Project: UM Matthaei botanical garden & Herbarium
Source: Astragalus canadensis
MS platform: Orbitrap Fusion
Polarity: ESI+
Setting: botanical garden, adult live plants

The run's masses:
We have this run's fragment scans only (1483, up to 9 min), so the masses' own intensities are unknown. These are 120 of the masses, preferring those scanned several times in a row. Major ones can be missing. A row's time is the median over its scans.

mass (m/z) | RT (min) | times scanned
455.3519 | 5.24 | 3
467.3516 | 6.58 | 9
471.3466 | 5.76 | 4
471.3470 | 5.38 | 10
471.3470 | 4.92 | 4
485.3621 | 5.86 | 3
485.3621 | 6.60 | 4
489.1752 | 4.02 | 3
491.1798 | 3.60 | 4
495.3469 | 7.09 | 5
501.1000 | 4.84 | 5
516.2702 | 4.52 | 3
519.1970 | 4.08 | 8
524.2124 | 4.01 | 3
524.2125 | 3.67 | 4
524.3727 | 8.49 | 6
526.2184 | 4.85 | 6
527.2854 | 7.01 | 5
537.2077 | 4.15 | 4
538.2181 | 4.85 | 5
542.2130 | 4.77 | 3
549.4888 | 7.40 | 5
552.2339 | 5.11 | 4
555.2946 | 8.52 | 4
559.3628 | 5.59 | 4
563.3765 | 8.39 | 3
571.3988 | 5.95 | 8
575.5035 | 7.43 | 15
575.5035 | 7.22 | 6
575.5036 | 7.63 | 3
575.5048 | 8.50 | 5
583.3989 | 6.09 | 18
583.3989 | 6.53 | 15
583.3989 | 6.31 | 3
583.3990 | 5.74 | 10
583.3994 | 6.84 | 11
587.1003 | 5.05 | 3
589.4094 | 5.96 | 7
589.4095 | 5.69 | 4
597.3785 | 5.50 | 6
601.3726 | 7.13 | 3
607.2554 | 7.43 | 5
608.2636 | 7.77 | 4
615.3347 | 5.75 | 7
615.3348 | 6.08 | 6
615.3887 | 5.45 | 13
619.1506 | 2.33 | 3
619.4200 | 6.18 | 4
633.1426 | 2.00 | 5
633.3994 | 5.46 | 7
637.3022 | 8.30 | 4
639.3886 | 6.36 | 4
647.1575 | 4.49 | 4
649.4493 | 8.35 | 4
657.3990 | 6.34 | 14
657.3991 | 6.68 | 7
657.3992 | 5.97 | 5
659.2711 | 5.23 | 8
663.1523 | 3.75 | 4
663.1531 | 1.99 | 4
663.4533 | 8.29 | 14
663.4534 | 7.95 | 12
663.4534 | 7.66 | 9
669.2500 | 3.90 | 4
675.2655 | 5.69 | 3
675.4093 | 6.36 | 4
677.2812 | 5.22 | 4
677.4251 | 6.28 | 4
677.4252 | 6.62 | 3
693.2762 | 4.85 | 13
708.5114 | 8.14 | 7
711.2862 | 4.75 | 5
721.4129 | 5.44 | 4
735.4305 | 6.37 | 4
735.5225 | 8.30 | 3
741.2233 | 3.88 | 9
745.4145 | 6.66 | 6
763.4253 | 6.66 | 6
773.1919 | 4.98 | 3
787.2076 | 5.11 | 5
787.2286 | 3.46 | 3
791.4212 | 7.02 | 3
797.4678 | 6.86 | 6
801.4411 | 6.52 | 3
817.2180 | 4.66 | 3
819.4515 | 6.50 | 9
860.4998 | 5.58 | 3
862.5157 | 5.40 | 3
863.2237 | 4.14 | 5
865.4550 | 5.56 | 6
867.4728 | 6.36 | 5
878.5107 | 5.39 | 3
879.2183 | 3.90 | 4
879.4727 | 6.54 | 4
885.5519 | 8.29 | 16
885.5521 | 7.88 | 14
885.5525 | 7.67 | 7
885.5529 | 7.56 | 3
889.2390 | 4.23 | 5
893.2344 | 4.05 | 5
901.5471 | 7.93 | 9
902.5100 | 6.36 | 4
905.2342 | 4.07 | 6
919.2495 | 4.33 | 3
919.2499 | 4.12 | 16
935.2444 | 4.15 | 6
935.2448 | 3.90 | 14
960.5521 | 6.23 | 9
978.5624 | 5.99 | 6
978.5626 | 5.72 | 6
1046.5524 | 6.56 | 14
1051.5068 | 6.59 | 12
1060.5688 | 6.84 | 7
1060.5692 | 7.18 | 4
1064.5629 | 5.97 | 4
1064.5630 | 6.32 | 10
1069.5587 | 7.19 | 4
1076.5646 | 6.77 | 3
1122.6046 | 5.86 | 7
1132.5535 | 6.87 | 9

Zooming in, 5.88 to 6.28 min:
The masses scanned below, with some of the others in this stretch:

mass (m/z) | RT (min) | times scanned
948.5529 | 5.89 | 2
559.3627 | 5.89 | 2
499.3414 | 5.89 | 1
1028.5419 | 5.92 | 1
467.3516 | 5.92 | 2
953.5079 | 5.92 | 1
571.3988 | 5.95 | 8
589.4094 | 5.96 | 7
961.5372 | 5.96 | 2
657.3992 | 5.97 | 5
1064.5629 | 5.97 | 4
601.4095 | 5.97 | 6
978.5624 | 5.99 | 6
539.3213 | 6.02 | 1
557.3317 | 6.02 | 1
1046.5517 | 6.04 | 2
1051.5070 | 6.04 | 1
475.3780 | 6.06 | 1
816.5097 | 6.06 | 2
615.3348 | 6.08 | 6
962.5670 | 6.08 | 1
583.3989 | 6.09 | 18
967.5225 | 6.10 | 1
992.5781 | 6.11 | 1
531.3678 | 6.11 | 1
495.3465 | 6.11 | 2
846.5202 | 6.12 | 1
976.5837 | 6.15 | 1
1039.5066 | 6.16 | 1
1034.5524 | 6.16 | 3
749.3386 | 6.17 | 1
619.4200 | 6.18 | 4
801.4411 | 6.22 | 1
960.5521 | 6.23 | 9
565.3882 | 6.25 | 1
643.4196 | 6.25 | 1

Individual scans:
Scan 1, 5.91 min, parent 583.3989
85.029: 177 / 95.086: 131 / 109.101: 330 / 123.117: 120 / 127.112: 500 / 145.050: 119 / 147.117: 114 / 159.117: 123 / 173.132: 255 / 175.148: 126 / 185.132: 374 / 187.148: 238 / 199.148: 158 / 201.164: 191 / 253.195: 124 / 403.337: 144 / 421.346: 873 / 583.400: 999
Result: Ion formula C36H55O6+; adduct and structure open. Confidence 0.98.
Peak assignments:
  85.029 = C4H5O2+
  95.086 = C7H11+
  109.101 = C8H13+
  127.112 = C8H15O+
  145.050 = C6H9O4+
  147.117 = C11H15+
  159.117 = C12H15+
  173.132 = C13H17+
  175.148 = C13H19+
  185.132 = C14H17+
  187.148 = C14H19+
  199.148 = C15H19+
  201.164 = C15H21+
  253.195 = C19H25+
  403.337 = C30H43+
  421.346 = C30H45O+
  583.400 = C36H55O6+ precursor

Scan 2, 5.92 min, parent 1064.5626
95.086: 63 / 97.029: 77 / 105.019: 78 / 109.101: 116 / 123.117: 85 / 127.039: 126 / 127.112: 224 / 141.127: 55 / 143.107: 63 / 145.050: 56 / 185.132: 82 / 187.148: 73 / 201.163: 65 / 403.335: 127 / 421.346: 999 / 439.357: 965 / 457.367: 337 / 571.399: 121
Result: Ion C51H86NO22+, likely [M+NH4]+ of C51H82O22; structure open. Confidence 0.95. Likely class: Steroids and steroid derivatives.
Peak assignments:
  95.086 = C7H11+
  97.029 = C5H5O2+
  105.019 = C3H5O4+
  109.101 = C8H13+
  127.039 = C6H7O3+
  127.112 = C8H15O+
  141.127 = C9H17O+
  143.107 = C8H15O2+
  145.050 = C6H9O4+
  185.132 = C14H17+
  187.148 = C14H19+
  201.163 = C15H21+
  403.335 = C30H43+
  421.346 = C30H45O+
  439.357 = C30H47O2+
  457.367 = C30H49O3+

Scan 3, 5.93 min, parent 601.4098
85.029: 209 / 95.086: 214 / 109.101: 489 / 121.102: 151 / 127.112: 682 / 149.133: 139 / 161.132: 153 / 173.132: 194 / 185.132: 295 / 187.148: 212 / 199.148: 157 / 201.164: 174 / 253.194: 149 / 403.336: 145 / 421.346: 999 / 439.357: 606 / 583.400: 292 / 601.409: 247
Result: Ion formula C36H57O7+; adduct and structure open. Confidence 1.00.
Peak assignments:
  85.029 = C4H5O2+
  95.086 = C7H11+
  109.101 = C8H13+
  121.102 = C9H13+
  127.112 = C8H15O+
  149.133 = C11H17+
  161.132 = C12H17+
  173.132 = C13H17+
  185.132 = C14H17+
  187.148 = C14H19+
  199.148 = C15H19+
  201.164 = C15H21+
  403.336 = C30H43+
  421.346 = C30H45O+
  439.357 = C30H47O2+
  583.400 = C36H55O6+ loss of H2O
  601.409 = C36H57O7+ precursor

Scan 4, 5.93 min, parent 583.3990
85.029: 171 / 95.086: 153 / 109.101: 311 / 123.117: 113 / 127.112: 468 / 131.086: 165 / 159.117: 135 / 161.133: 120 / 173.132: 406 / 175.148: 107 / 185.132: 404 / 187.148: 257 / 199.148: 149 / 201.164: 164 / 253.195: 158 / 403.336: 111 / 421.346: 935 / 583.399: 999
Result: Ion formula C36H55O6+; adduct and structure open. Confidence 0.98.
Peak assignments:
  85.029 = C4H5O2+
  95.086 = C7H11+
  109.101 = C8H13+
  127.112 = C8H15O+
  131.086 = C10H11+
  159.117 = C12H15+
  161.133 = C12H17+
  173.132 = C13H17+
  175.148 = C13H19+
  185.132 = C14H17+
  187.148 = C14H19+
  199.148 = C15H19+
  201.164 = C15H21+
  253.195 = C19H25+
  403.336 = C30H43+
  421.346 = C30H45O+
  583.399 = C36H55O6+ precursor

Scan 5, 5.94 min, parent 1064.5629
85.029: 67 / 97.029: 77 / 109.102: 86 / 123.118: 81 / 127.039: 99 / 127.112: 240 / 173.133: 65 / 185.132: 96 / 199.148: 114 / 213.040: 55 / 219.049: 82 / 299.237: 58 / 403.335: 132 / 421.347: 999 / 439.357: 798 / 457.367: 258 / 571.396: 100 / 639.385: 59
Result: Ion C51H86NO22+, likely [M+NH4]+ of C51H82O22; structure open. Confidence 0.95. Likely class: Steroids and steroid derivatives.
Peak assignments:
  85.029 = C4H5O2+
  97.029 = C5H5O2+
  109.102 = C8H13+
  127.039 = C6H7O3+
  127.112 = C8H15O+
  173.133 = C13H17+
  185.132 = C14H17+
  199.148 = C15H19+
  213.040 = C9H9O6+
  299.237 = C21H31O+
  403.335 = C30H43+
  421.347 = C30H45O+
  439.357 = C30H47O2+
  457.367 = C30H49O3+

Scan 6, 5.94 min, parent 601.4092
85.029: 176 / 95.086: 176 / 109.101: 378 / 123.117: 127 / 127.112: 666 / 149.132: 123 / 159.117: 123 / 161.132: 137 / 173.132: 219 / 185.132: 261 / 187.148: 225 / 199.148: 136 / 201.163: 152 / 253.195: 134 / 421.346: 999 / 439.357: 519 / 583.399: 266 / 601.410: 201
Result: Ion formula C36H57O7+; adduct and structure open. Confidence 1.00.
Peak assignments:
  85.029 = C4H5O2+
  95.086 = C7H11+
  109.101 = C8H13+
  127.112 = C8H15O+
  149.132 = C11H17+
  159.117 = C12H15+
  161.132 = C12H17+
  173.132 = C13H17+
  185.132 = C14H17+
  187.148 = C14H19+
  199.148 = C15H19+
  201.163 = C15H21+
  253.195 = C19H25+
  421.346 = C30H45O+
  439.357 = C30H47O2+
  583.399 = C36H55O6+ loss of H2O
  601.410 = C36H57O7+ precursor

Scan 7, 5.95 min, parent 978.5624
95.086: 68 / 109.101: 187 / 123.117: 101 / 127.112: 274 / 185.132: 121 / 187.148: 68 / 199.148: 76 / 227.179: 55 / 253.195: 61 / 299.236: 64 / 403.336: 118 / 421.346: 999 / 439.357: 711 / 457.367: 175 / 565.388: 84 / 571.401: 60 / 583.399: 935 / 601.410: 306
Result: Ion C48H84NO19+, likely [M+NH4]+ of C48H80O19; structure open. Confidence 0.99. Likely class: Steroids and steroid derivatives.
Peak assignments:
  95.086 = C7H11+
  109.101 = C8H13+
  127.112 = C8H15O+
  185.132 = C14H17+
  187.148 = C14H19+
  199.148 = C15H19+
  227.179 = C17H23+
  253.195 = C19H25+
  299.236 = C21H31O+
  403.336 = C30H43+
  421.346 = C30H45O+
  439.357 = C30H47O2+
  457.367 = C30H49O3+
  571.401 = C35H55O6+
  601.410 = C36H57O7+

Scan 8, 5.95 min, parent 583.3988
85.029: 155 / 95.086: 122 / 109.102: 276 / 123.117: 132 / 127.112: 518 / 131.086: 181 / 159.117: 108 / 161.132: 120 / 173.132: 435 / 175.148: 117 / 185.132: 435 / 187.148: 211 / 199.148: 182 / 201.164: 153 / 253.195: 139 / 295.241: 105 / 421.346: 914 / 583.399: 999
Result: Ion formula C36H55O6+; adduct and structure open. Confidence 0.98.
Peak assignments:
  85.029 = C4H5O2+
  95.086 = C7H11+
  109.102 = C8H13+
  127.112 = C8H15O+
  131.086 = C10H11+
  159.117 = C12H15+
  161.132 = C12H17+
  173.132 = C13H17+
  175.148 = C13H19+
  185.132 = C14H17+
  187.148 = C14H19+
  199.148 = C15H19+
  201.164 = C15H21+
  253.195 = C19H25+
  295.241 = C22H31+
  421.346 = C30H45O+
  583.399 = C36H55O6+ precursor

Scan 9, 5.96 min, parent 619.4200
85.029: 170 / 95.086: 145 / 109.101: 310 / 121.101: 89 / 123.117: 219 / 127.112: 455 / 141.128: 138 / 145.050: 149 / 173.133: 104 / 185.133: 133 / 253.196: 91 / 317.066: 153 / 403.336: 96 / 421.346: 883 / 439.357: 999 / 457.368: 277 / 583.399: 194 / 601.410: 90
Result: Ion formula C36H59O8+; adduct and structure open. Confidence 1.00.
Peak assignments:
  85.029 = C4H5O2+
  95.086 = C7H11+
  109.101 = C8H13+
  121.101 = C9H13+
  127.112 = C8H15O+
  141.128 = C9H17O+
  145.050 = C6H9O4+
  173.133 = C13H17+
  185.133 = C14H17+
  253.196 = C19H25+
  421.346 = C30H45O+
  439.357 = C30H47O2+
  457.368 = C30H49O3+
  583.399 = C36H55O6+ loss of 2 H2O
  601.410 = C36H57O7+ loss of H2O

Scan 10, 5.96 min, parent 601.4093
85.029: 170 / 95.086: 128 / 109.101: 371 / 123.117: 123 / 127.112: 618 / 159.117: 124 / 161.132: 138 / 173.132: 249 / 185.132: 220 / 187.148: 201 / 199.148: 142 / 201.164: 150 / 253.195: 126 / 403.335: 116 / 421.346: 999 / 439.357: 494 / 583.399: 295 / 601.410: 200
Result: Ion formula C36H57O7+; adduct and structure open. Confidence 1.00.
Peak assignments:
  85.029 = C4H5O2+
  95.086 = C7H11+
  109.101 = C8H13+
  127.112 = C8H15O+
  159.117 = C12H15+
  161.132 = C12H17+
  173.132 = C13H17+
  185.132 = C14H17+
  187.148 = C14H19+
  199.148 = C15H19+
  201.164 = C15H21+
  253.195 = C19H25+
  403.335 = C30H43+
  421.346 = C30H45O+
  439.357 = C30H47O2+
  583.399 = C36H55O6+ loss of H2O
  601.410 = C36H57O7+ precursor

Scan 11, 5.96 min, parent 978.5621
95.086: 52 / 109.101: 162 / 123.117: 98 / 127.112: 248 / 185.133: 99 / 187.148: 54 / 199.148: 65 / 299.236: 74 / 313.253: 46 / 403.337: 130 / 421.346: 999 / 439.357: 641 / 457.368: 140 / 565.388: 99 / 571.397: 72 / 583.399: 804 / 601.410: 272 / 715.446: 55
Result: Ion C48H84NO19+, likely [M+NH4]+ of C48H80O19; structure open. Confidence 0.99. Likely class: Steroids and steroid derivatives.
Peak assignments:
  95.086 = C7H11+
  109.101 = C8H13+
  127.112 = C8H15O+
  185.133 = C14H17+
  187.148 = C14H19+
  199.148 = C15H19+
  299.236 = C21H31O+
  313.253 = C22H33O+
  403.337 = C30H43+
  421.346 = C30H45O+
  439.357 = C30H47O2+
  457.368 = C30H49O3+
  601.410 = C36H57O7+
  715.446 = C34H67O15+

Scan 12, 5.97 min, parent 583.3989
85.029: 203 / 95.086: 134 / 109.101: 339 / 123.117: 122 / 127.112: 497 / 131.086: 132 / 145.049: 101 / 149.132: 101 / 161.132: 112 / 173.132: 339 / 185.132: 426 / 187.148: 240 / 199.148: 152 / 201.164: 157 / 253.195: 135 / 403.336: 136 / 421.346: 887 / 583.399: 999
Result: Ion formula C36H55O6+; adduct and structure open. Confidence 0.98.
Peak assignments:
  85.029 = C4H5O2+
  95.086 = C7H11+
  109.101 = C8H13+
  127.112 = C8H15O+
  131.086 = C10H11+
  145.049 = C6H9O4+
  149.132 = C11H17+
  161.132 = C12H17+
  173.132 = C13H17+
  185.132 = C14H17+
  187.148 = C14H19+
  199.148 = C15H19+
  201.164 = C15H21+
  253.195 = C19H25+
  403.336 = C30H43+
  421.346 = C30H45O+
  583.399 = C36H55O6+ precursor

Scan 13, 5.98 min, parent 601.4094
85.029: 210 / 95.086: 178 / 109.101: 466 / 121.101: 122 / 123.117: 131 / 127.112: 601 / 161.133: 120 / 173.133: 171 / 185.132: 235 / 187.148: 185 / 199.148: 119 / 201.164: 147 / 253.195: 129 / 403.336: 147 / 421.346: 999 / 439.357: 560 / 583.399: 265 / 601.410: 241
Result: Ion formula C36H57O7+; adduct and structure open. Confidence 1.00.
Peak assignments:
  85.029 = C4H5O2+
  95.086 = C7H11+
  109.101 = C8H13+
  121.101 = C9H13+
  127.112 = C8H15O+
  161.133 = C12H17+
  173.133 = C13H17+
  185.132 = C14H17+
  187.148 = C14H19+
  199.148 = C15H19+
  201.164 = C15H21+
  253.195 = C19H25+
  403.336 = C30H43+
  421.346 = C30H45O+
  439.357 = C30H47O2+
  583.399 = C36H55O6+ loss of H2O
  601.410 = C36H57O7+ precursor

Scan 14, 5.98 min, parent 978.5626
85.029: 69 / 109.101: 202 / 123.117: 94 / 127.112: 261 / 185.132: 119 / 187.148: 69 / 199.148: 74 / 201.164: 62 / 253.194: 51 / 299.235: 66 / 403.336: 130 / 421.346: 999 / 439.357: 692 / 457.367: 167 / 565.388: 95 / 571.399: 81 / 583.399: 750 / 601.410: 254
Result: Ion C48H84NO19+, likely [M+NH4]+ of C48H80O19; structure open. Confidence 0.99. Likely class: Steroids and steroid derivatives.
Peak assignments:
  85.029 = C4H5O2+
  109.101 = C8H13+
  127.112 = C8H15O+
  185.132 = C14H17+
  187.148 = C14H19+
  199.148 = C15H19+
  201.164 = C15H21+
  253.194 = C19H25+
  403.336 = C30H43+
  421.346 = C30H45O+
  439.357 = C30H47O2+
  457.367 = C30H49O3+
  571.399 = C35H55O6+
  601.410 = C36H57O7+

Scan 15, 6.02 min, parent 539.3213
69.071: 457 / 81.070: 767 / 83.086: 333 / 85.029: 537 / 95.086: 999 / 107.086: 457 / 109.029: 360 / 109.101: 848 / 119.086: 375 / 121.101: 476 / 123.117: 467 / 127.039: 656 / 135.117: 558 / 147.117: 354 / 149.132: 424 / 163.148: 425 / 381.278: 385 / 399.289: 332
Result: Ion formula probably C29H47O9+. Confidence 0.78.
Peak assignments:
  69.071 = C5H9+
  81.070 = C6H9+
  83.086 = C6H11+
  85.029 = C4H5O2+
  95.086 = C7H11+
  107.086 = C8H11+
  109.029 = C6H5O2+
  109.101 = C8H13+
  119.086 = C9H11+
  121.101 = C9H13+
  127.039 = C6H7O3+
  135.117 = C10H15+
  147.117 = C11H15+
  149.132 = C11H17+
  163.148 = C12H19+
  381.278 = C26H37O2+
  399.289 = C26H39O3+

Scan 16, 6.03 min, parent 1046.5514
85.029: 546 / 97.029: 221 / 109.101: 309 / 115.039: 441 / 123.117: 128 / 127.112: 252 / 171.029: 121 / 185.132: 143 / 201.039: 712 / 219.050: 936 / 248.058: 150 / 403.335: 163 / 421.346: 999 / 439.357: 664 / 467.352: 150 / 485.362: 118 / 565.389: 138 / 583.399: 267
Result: Ion formula C49H85NNaO21+; adduct and structure open. This ion alone may not settle the call. Confidence 0.94.
Peak assignments:
  85.029 = C4H5O2+
  97.029 = C5H5O2+
  109.101 = C8H13+
  115.039 = C5H7O3+
  127.112 = C8H15O+
  171.029 = C7H7O5+
  185.132 = C14H17+
  201.039 = C8H9O6+
  219.050 = C8H11O7+

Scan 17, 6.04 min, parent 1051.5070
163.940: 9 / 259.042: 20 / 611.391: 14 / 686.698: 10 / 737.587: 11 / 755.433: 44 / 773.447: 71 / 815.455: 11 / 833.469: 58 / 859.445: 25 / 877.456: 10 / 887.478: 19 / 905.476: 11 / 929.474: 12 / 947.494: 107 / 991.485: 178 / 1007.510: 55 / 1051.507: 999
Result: Ion C51H80NaO21+, likely [M+Na]+ of C51H80O21; structure open. Confidence 0.77. Likely class: Steroids and steroid derivatives.
Peak assignments:
  611.391 = C35H56NaO7+
  755.433 = C41H64NaO11+
  815.455 = C43H68NaO13+
  991.485 = C49H76NaO19+ loss of C2H4O2
  1051.507 = C51H80NaO21+ precursor

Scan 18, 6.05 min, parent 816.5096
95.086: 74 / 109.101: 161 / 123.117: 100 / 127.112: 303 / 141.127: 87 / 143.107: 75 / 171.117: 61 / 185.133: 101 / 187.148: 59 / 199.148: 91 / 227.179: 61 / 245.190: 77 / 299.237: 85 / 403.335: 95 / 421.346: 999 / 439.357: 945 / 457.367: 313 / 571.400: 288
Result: Ion C42H74NO14+, likely [M+NH4]+ of C42H70O14; structure open. Confidence 0.86. Likely class: Steroids and steroid derivatives.
Peak assignments:
  95.086 = C7H11+
  109.101 = C8H13+
  127.112 = C8H15O+
  141.127 = C9H17O+
  143.107 = C8H15O2+
  171.117 = C13H15+
  185.133 = C14H17+
  187.148 = C14H19+
  199.148 = C15H19+
  227.179 = C17H23+
  245.190 = C17H25O+
  299.237 = C21H31O+
  421.346 = C30H45O+
  439.357 = C30H47O2+
  457.367 = C30H49O3+

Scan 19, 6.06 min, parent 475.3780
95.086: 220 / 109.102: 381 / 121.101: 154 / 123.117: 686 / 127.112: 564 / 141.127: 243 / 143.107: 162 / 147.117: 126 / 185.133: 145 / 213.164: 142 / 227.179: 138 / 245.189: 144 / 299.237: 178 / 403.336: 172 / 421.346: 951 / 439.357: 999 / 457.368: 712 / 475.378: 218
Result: Ion formula C30H51O4+; adduct and structure open. Confidence 1.00.
Peak assignments:
  95.086 = C7H11+
  109.102 = C8H13+
  121.101 = C9H13+
  127.112 = C8H15O+
  141.127 = C9H17O+
  143.107 = C8H15O2+
  147.117 = C11H15+
  185.133 = C14H17+
  213.164 = C16H21+
  227.179 = C17H23+
  299.237 = C21H31O+
  403.336 = C30H43+
  421.346 = C30H45O+ loss of 3 H2O
  439.357 = C30H47O2+ loss of 2 H2O
  457.368 = C30H49O3+ loss of H2O
  475.378 = C30H51O4+ precursor

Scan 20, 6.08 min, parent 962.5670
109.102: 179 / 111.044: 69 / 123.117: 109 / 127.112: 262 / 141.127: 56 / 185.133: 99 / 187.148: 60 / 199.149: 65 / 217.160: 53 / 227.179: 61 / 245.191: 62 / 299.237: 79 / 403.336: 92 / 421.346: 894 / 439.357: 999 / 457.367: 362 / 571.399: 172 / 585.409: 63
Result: Ion C48H84NO18+, likely [M+NH4]+ of C48H80O18; structure open. Confidence 0.99. Likely class: Steroids and steroid derivatives.
Peak assignments:
  109.102 = C8H13+
  111.044 = C6H7O2+
  127.112 = C8H15O+
  141.127 = C9H17O+
  185.133 = C14H17+
  187.148 = C14H19+
  199.149 = C15H19+
  217.160 = C15H21O+
  227.179 = C17H23+
  245.191 = C17H25O+
  299.237 = C21H31O+
  403.336 = C30H43+
  421.346 = C30H45O+
  439.357 = C30H47O2+
  457.367 = C30H49O3+
  571.399 = C35H55O6+

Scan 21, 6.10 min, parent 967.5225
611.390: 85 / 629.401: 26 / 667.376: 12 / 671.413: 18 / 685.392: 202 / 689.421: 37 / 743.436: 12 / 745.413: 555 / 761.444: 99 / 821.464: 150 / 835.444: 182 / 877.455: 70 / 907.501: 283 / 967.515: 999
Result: Comes out with scan 20, and together they fit one molecule, C48H80O18, as [M+NH4]+ there and [M+Na]+ here. Going by this scan only: Losses from the precursor: C2H4O2 to 907.501, C6H10O4 to 821.464.

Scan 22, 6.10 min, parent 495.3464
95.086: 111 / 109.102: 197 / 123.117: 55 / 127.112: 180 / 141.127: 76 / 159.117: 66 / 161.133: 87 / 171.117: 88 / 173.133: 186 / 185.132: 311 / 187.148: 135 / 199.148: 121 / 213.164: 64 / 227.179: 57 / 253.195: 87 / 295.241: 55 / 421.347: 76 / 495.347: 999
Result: Ion formula probably C30H48NaO4+. This ion alone may not settle the call. Confidence 0.71.
Peak assignments:
  95.086 = C7H11+
  109.102 = C8H13+
  127.112 = C8H15O+
  141.127 = C9H17O+
  159.117 = C12H15+
  161.133 = C12H17+
  171.117 = C13H15+
  173.133 = C13H17+
  185.132 = C14H17+
  187.148 = C14H19+
  199.148 = C15H19+
  213.164 = C16H21+
  227.179 = C17H23+
  253.195 = C19H25+
  495.347 = C30H48NaO4+ precursor

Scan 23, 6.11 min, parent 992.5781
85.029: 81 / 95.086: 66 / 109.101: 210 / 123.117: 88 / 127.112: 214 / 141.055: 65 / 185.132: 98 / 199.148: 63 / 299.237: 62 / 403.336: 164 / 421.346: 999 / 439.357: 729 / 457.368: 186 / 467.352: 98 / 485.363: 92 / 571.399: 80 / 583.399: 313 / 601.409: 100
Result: Ion formula probably C49H86NO19+. Confidence 0.84.
Peak assignments:
  85.029 = C4H5O2+
  95.086 = C7H11+
  109.101 = C8H13+
  127.112 = C8H15O+
  141.055 = C7H9O3+
  185.132 = C14H17+
  199.148 = C15H19+
  299.237 = C21H31O+
  403.336 = C30H43+
  421.346 = C30H45O+
  439.357 = C30H47O2+
  457.368 = C30H49O3+
  467.352 = C31H47O3+
  485.363 = C31H49O4+
  571.399 = C35H55O6+
  601.409 = C36H57O7+

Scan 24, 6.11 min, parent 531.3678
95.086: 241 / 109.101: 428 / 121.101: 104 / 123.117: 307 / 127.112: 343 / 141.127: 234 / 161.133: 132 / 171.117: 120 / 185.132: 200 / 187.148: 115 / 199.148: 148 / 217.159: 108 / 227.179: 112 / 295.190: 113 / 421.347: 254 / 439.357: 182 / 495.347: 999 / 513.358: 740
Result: Ion formula C32H51O6+; adduct and structure open. Confidence 0.92.
Peak assignments:
  95.086 = C7H11+
  109.101 = C8H13+
  121.101 = C9H13+
  127.112 = C8H15O+
  141.127 = C9H17O+
  161.133 = C12H17+
  171.117 = C13H15+
  185.132 = C14H17+
  187.148 = C14H19+
  199.148 = C15H19+
  217.159 = C15H21O+
  227.179 = C17H23+
  295.190 = C17H27O4+
  421.347 = C30H45O+
  439.357 = C30H47O2+ loss of C2H4O4
  495.347 = C32H47O4+ loss of 2 H2O
  513.358 = C32H49O5+ loss of H2O

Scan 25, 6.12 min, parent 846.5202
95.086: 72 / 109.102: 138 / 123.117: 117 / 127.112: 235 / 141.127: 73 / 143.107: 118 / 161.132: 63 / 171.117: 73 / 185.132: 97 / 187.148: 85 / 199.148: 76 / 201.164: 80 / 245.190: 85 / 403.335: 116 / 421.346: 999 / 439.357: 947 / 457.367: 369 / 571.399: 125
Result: Ion C43H76NO15+, likely [M+NH4]+ of C43H72O15; structure open. Confidence 0.99. Likely class: Steroids and steroid derivatives.
Chance of each structure for C43H72O15 [M+NH4]+:
  0.08 CC(=O)OC1CC2(C)C3CC(OC4OC(CO)C(O)C(O)C4O)C4C(C)(C)C(OC5OCC(O)C(O)C5O)CCC45CC35CCC2(C)C1C(C)CCC(O)C(C)(C)O (in silico)
  0.03 CC(=O)OC1CC2(C)C3CC(O)C4C(C)(C)C(OC5OCC(O)C(O)C5O)CCC45CC35CCC2(C)C1C(C)CCC(O)C(C)(C)OC1OC(CO)C(O)C(O)C1O (in silico)
  0.89 not listed
Peak assignments:
  95.086 = C7H11+
  109.102 = C8H13+
  127.112 = C8H15O+
  141.127 = C9H17O+
  143.107 = C8H15O2+
  161.132 = C12H17+
  171.117 = C13H15+
  185.132 = C14H17+
  187.148 = C14H19+
  199.148 = C15H19+
  201.164 = C15H21+
  245.190 = C17H25O+
  403.335 = C30H43+
  421.346 = C30H45O+
  439.357 = C30H47O2+
  457.367 = C30H49O3+

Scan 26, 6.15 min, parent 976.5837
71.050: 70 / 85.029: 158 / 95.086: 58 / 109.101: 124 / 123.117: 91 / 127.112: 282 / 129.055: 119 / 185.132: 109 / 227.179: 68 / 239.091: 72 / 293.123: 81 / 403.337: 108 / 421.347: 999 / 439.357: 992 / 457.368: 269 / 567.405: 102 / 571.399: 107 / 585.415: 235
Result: Ion C49H86NO18+, likely [M+NH4]+ of C49H82O18; structure open. Confidence 0.84.
Chance of each structure for C49H82O18 [M+NH4]+:
  0.44 COC1C=C2C3CC(C)(C)CCC3(CO)C(O)CC2(C)C2(C)CCC3C(C)(C)C(OC4OC(COC5OC(CO)C(O)C(O)C5O)C(OC5OC(C)C(O)C(O)C5O)C(O)C4O)CCC3(C)C12
  0.04 CC1OC(OC2C(COC3OC(CO)C(O)C(O)C3O)OC(CC3CCC4(C)C(CCC5(C)C4C(O)C=C4C6CC(C)(C)CCC6(CO)C(O)CC45C)C3(C)CO)C(O)C2O)C(O)C(O)C1O
  0.52 not listed
Peak assignments:
  71.050 = C4H7O+
  85.029 = C4H5O2+
  95.086 = C7H11+
  109.101 = C8H13+
  127.112 = C8H15O+
  129.055 = C6H9O3+
  185.132 = C14H17+
  227.179 = C17H23+
  239.091 = C12H15O5+
  293.123 = C12H21O8+
  403.337 = C30H43+
  421.347 = C30H45O+
  439.357 = C30H47O2+
  457.368 = C30H49O3+
  571.399 = C35H55O6+
  585.415 = C36H57O6+

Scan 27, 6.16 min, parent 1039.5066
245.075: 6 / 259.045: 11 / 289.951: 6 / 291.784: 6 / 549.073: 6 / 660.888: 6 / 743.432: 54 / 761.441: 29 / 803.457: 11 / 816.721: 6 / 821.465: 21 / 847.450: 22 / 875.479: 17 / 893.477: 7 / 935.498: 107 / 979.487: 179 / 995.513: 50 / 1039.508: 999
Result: Ion formula probably C50H80NaO21+. Confidence 0.63.
Peak assignments:
  259.045 = C10H11O8+
  743.432 = C40H64NaO11+
  821.465 = C42H70NaO14+
  979.487 = C48H76NaO19+ loss of C2H4O2
  1039.508 = C50H80NaO21+ precursor

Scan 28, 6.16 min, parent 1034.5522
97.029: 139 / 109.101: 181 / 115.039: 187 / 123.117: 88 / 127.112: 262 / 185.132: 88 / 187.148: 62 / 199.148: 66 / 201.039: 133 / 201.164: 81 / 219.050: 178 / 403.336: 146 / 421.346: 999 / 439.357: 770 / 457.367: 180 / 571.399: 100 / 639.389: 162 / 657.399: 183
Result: Ion C50H84NO21+, likely [M+NH4]+ of C50H80O21; structure open. Confidence 0.99. Likely class: Steroids and steroid derivatives.
Peak assignments:
  97.029 = C5H5O2+
  109.101 = C8H13+
  115.039 = C5H7O3+
  127.112 = C8H15O+
  185.132 = C14H17+
  187.148 = C14H19+
  199.148 = C15H19+
  201.039 = C8H9O6+
  201.164 = C15H21+
  219.050 = C8H11O7+
  403.336 = C30H43+
  421.346 = C30H45O+
  439.357 = C30H47O2+
  457.367 = C30H49O3+
  571.399 = C35H55O6+
  657.399 = C38H57O9+

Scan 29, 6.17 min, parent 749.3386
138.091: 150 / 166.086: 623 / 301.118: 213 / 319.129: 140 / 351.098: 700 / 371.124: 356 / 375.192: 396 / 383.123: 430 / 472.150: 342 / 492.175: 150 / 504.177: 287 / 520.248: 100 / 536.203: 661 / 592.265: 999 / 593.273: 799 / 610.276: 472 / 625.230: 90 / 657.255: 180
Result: Ion formula probably C36H54NaO15+. This scan alone may not settle the call.

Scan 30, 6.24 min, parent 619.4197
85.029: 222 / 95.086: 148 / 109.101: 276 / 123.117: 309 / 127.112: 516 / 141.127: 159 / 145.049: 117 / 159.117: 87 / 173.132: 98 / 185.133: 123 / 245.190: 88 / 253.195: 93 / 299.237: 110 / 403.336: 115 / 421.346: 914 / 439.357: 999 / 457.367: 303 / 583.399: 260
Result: Ion formula C36H59O8+; adduct and structure open. Confidence 1.00.
Peak assignments:
  85.029 = C4H5O2+
  95.086 = C7H11+
  109.101 = C8H13+
  127.112 = C8H15O+
  141.127 = C9H17O+
  145.049 = C6H9O4+
  159.117 = C12H15+
  173.132 = C13H17+
  185.133 = C14H17+
  245.190 = C17H25O+
  253.195 = C19H25+
  299.237 = C21H31O+
  421.346 = C30H45O+
  439.357 = C30H47O2+
  457.367 = C30H49O3+
  583.399 = C36H55O6+ loss of 2 H2O

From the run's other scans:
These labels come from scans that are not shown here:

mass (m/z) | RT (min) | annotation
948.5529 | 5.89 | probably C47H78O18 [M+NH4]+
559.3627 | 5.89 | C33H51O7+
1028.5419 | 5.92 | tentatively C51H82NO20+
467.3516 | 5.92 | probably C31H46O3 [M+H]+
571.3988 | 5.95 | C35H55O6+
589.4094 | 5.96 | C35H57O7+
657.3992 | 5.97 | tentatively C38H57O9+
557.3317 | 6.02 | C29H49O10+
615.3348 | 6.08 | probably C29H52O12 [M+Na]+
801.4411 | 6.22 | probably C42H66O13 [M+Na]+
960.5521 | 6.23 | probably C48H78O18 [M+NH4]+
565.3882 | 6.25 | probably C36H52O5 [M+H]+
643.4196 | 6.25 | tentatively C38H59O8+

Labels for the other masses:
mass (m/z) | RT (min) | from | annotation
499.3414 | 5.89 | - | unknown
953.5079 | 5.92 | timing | probably [M+Na]+ of the molecule that gives 948.5529 (C47H78O18)
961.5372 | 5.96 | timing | probably [M+H]+ of the molecule that gives 978.5624 (C48H80O19)
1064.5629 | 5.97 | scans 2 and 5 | probably C51H82O22 [M+NH4]+
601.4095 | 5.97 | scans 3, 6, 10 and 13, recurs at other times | C36H57O7+ (perhaps background, or a peak's tail)
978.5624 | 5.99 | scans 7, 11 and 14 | probably C48H80O19 [M+NH4]+
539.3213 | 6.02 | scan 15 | tentatively C29H47O9+
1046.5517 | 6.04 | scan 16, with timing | probably C49H85NNaO21+, though it may just be [M+NH4]+ of the molecule that gives 1051.5070 (C51H80O21)
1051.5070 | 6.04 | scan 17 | probably C51H80O21 [M+Na]+
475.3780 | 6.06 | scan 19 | C30H51O4+
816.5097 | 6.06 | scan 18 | probably C42H70O14 [M+NH4]+
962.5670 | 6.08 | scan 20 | probably C48H80O18 [M+NH4]+
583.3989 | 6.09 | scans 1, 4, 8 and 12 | C36H55O6+
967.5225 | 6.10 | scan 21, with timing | probably [M+Na]+ of the molecule that gives 962.5670 (C48H80O18)
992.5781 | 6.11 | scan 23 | tentatively C49H86NO19+
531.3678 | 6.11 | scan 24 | C32H51O6+
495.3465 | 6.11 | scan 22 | tentatively C30H48NaO4+
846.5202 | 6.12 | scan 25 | probably C43H72O15 [M+NH4]+
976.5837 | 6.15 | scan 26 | probably C49H82O18 [M+NH4]+
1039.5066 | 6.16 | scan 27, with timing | probably [M+Na]+ of the molecule that gives 1034.5524 (C50H80O21)
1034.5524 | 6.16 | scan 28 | probably C50H80O21 [M+NH4]+
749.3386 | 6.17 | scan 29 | tentatively C36H54NaO15+
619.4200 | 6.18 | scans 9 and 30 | C36H59O8+

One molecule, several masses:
- At 5.89 min, 2 masses probably come from one molecule, C47H78O18: 948.5529 [M+NH4]+ and 953.5079 [M+Na]+.
- At 5.99 min, 2 masses probably come from one molecule, C48H80O19: 978.5624 [M+NH4]+ and 961.5372 [M+H]+.
- At 6.08 min, 2 masses probably come from one molecule, C48H80O18: 962.5670 [M+NH4]+ and 967.5225 [M+Na]+.
- At 6.16 min, 2 masses probably come from one molecule, C50H80O21: 1034.5524 [M+NH4]+ and 1039.5066 [M+Na]+.